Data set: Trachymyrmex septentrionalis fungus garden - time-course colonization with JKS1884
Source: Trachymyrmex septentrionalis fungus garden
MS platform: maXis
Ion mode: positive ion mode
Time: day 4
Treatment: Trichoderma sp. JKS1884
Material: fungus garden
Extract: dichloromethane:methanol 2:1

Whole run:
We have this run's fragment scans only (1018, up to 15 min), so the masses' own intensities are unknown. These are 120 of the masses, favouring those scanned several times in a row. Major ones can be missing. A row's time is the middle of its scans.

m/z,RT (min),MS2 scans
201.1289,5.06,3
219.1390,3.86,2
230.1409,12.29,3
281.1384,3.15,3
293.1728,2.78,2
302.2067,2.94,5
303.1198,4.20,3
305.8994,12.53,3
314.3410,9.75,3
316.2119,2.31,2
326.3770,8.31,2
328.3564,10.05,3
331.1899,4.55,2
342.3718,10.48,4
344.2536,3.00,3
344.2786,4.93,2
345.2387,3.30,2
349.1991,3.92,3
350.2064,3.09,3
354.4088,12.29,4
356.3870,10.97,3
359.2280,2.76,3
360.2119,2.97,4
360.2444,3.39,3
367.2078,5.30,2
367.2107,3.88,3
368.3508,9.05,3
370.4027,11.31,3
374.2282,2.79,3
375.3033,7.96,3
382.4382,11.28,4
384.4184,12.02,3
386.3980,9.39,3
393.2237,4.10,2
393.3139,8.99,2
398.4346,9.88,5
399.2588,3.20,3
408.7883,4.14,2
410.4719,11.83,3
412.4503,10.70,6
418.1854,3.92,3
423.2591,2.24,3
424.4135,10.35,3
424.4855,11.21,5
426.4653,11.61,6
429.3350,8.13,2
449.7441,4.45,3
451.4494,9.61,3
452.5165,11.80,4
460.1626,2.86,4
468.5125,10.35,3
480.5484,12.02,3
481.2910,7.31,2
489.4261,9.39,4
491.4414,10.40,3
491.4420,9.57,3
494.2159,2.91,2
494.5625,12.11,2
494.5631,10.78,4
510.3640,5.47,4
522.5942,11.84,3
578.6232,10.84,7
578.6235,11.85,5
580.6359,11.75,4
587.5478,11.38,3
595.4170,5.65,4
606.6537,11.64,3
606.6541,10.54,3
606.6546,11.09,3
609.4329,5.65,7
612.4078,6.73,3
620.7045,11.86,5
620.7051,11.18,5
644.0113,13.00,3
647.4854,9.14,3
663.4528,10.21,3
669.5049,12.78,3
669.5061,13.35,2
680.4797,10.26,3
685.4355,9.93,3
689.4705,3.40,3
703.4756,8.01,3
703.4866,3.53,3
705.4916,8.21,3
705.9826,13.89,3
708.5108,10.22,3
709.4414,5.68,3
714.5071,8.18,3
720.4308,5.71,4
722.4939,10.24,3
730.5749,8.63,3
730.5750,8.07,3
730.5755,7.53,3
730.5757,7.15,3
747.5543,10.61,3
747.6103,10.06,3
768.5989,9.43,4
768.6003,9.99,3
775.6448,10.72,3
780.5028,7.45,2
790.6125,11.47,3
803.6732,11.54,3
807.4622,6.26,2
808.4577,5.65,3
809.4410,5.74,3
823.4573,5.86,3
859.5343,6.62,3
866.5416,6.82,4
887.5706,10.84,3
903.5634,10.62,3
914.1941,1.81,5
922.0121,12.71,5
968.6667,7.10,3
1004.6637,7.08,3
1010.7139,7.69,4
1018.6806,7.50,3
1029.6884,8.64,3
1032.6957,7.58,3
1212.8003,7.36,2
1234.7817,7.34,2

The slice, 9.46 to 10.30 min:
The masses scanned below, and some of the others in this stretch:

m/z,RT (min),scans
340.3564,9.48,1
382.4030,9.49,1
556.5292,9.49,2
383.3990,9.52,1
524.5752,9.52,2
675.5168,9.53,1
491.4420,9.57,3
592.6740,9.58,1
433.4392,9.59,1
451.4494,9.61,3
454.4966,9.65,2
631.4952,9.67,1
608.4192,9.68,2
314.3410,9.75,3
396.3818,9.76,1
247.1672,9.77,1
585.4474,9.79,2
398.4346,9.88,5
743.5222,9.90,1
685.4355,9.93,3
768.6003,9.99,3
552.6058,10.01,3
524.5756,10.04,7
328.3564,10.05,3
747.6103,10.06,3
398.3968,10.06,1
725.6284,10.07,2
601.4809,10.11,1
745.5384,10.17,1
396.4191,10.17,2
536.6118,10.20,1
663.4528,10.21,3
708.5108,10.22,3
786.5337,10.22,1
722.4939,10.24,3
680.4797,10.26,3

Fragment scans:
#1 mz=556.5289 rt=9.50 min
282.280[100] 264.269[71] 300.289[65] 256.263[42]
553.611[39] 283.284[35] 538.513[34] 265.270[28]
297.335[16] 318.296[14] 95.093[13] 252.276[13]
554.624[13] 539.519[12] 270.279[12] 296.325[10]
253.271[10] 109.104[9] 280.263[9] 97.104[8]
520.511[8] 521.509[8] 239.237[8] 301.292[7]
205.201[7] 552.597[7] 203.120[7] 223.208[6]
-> A weak lead: Cer 34:0;O3, C34H69NO4, [M+H]+.

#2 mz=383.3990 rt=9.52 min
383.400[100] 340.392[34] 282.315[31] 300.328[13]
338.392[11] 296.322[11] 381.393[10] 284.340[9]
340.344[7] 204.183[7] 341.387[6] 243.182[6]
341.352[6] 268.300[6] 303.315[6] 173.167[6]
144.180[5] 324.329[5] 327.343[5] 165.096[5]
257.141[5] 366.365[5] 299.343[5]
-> Ion formula probably C24H51N2O+. A better scan would help confirm this.

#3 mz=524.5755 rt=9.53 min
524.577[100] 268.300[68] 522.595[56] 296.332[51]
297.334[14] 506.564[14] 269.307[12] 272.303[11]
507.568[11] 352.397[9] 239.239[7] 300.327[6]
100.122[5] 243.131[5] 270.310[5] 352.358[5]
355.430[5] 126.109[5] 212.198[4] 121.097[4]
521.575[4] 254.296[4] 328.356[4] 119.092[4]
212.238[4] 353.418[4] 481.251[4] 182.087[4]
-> C35H74NO+; most likely C35H73NO as [M+H]+. No structure assigned. Class: Organonitrogen compounds.
Peak formulas, by exact mass:
- 212.238 C14H30N+
- 239.239 C16H31O+
- 268.300 C18H38N+
- 296.332 C20H42N+
- 300.327 C19H42NO+
- 352.397 C24H50N+ loss of C11H24O
- 353.418 C25H53+ loss of C10H21NO
- 524.577 precursor

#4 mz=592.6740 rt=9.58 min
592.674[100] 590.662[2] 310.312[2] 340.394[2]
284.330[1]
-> C41H86N+; most likely C41H85N as [M+H]+. No structure assigned.

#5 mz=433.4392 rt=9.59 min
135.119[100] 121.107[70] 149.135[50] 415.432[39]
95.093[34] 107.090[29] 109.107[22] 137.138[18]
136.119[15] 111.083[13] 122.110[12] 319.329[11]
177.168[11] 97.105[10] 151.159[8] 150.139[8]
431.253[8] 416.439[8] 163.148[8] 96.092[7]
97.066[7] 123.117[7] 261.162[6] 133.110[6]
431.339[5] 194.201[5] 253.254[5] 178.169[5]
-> Ion formula probably C30H57O+. Much of the strong signal is not assigned to this ion.

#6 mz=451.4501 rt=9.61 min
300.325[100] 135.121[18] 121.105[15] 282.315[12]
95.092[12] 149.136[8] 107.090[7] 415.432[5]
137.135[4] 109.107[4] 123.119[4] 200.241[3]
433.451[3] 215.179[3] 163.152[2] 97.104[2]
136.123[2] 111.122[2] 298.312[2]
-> Ion formula probably C30H59O2+. A better scan would help confirm this. Much of the strong signal is not assigned to this ion.

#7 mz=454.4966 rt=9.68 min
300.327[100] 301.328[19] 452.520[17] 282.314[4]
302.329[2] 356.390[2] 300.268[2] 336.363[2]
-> Ion formula probably C30H64NO+.
Peak formulas, by exact mass:
- 300.327 C19H42NO+ loss of C11H22

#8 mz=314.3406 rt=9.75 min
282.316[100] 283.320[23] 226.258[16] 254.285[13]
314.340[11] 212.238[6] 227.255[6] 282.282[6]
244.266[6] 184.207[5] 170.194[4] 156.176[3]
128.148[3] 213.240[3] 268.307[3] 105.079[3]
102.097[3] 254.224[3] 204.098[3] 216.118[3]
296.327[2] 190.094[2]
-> Ion formula probably C20H44NO+. A better scan would help confirm this.
Peak formulas, by exact mass:
- 184.207 C12H26N+ loss of C8H18O
- 212.238 C14H30N+ loss of C6H14O
- 244.266 C15H34NO+ loss of C5H10
- 254.285 C17H36N+ loss of C3H8O
- 282.316 C19H40N+ loss of CH4O
- 314.340 precursor

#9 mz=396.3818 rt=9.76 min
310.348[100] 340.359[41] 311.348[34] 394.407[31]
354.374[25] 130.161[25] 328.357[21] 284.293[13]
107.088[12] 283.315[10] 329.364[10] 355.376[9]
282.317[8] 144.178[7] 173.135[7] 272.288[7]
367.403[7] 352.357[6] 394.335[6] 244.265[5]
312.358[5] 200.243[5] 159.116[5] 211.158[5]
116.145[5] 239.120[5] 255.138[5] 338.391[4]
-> Ion formula probably C25H50NO2+.
Peak formulas, by exact mass:
- 116.145 C7H18N+
- 244.265 C15H34NO+ loss of C10H16O
- 282.317 C19H40N+ loss of C6H10O2
- 310.348 C21H44N+ loss of C4H6O2
- 328.357 C21H46NO+ loss of C4H4O
- 340.359 C22H46NO+ loss of C3H4O
- 354.374 C23H48NO+ loss of C2H2O

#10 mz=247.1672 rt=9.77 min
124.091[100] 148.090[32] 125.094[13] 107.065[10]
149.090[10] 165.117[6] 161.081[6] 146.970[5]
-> Ion formula probably C12H19N6+. A better scan would help confirm this. Much of the strong signal is not assigned to this ion.

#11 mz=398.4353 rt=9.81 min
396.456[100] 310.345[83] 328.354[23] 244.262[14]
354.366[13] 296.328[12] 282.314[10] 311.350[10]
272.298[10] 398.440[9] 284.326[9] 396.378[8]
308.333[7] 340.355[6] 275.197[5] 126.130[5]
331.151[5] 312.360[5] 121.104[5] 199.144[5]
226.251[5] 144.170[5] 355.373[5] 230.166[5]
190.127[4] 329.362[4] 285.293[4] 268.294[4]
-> Ion formula probably C26H56NO+. A better scan would help confirm this.

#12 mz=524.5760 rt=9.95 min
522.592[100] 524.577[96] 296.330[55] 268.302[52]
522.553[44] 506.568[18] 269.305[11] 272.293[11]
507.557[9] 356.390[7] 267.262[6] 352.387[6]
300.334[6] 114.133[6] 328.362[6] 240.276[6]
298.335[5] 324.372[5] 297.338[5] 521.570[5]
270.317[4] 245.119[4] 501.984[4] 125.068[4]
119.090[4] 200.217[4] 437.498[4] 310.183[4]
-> Ion formula probably C35H74NO+. A better scan would help confirm this.

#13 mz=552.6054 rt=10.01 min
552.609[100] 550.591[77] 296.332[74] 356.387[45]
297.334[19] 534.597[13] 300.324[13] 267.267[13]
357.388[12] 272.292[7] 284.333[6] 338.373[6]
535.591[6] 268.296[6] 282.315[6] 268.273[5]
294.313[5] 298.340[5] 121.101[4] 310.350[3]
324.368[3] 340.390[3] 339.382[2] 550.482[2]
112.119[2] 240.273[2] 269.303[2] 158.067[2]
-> Composition C37H78NO+; not identified further. A better scan would help confirm this.

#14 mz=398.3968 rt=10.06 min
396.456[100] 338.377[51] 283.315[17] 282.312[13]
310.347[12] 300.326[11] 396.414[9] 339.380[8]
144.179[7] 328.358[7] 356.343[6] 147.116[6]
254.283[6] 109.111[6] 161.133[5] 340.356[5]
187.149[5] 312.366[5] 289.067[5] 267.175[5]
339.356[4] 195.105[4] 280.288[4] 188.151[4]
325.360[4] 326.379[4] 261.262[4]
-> Ion formula probably C25H52NO2+. A better scan would help confirm this. Much of the strong signal is not assigned to this ion.

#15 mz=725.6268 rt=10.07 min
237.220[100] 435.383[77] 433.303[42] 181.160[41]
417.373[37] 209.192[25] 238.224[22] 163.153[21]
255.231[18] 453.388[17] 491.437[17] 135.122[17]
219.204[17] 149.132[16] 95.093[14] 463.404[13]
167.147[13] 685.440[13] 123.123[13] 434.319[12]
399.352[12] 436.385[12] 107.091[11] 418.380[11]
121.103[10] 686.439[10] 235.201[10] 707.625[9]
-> Ion formula probably C44H85O7+.

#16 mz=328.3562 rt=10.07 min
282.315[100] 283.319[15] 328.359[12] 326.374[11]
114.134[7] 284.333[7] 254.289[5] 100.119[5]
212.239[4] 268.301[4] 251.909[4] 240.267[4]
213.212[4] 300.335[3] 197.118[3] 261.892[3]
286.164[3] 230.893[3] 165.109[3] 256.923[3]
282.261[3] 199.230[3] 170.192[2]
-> C21H46NO+; most likely C21H45NO as [M+H]+. No structure assigned. A better scan would help confirm this.
Peak formulas, by exact mass:
- 212.239 C14H30N+ loss of C7H16O
- 268.301 C18H38N+ loss of C3H8O
- 282.315 C19H40N+ loss of C2H6O
- 284.333 C19H42N+ loss of C2H4O
- 328.359 precursor

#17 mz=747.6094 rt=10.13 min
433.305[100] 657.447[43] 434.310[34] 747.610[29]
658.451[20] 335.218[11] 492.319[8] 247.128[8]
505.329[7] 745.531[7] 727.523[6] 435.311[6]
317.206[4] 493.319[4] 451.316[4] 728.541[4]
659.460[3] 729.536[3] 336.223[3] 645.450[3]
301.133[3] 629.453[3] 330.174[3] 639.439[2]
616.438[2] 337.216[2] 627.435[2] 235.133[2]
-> Ion formula probably C44H84NaO7+. This ion alone may not settle the call. Much of the strong signal is not assigned to this ion.

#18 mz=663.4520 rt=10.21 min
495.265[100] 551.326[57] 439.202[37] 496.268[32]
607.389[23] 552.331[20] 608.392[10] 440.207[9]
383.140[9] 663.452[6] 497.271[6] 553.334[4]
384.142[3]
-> Ion formula probably C42H64O4P+. This ion alone may not settle the call.

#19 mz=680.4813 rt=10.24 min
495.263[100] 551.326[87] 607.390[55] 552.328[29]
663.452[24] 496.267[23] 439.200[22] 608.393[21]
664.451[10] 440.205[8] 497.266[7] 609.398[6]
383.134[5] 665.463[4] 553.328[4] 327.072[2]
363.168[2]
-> Composition C42H67NO4P+; not identified further. A better scan would help confirm this.

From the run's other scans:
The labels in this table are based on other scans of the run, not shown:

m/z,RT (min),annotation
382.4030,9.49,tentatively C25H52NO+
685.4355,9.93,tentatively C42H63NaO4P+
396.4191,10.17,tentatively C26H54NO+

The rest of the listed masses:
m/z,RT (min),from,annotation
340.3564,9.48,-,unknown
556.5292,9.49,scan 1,"tentatively Cer 34:0;O3, C34H69NO4 [M+H]+"
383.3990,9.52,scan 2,tentatively C24H51N2O+
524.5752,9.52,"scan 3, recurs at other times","probably C35H73NO [M+H]+ (perhaps background, or a peak's tail)"
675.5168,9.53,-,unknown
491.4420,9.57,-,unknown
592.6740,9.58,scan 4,probably C41H85N [M+H]+
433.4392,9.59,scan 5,tentatively C30H57O+ (the spectrum may be mixed)
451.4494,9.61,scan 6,tentatively C30H59O2+ (the spectrum may be mixed)
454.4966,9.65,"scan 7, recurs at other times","tentatively C30H64NO+ (perhaps background, or a peak's tail)"
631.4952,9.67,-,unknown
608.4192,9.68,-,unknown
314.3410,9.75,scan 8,tentatively C20H44NO+
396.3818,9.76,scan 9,tentatively C25H50NO2+
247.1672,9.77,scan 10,tentatively C12H19N6+ (the spectrum may be mixed)
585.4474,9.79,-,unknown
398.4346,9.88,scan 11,tentatively C26H56NO+
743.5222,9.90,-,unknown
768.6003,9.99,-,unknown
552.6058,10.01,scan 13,probably C37H78NO+
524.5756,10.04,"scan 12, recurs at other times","tentatively C35H74NO+ (perhaps background, or a peak's tail)"
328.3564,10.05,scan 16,probably C21H45NO [M+H]+
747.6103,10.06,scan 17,tentatively C44H84NaO7+ (the spectrum may be mixed)
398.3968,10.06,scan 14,tentatively C25H52NO2+ (the spectrum may be mixed)
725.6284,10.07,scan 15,tentatively C44H85O7+
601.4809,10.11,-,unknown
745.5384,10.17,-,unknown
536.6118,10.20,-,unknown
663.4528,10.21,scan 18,tentatively C42H64O4P+
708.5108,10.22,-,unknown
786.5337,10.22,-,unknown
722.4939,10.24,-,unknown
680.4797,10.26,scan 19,probably C42H67NO4P+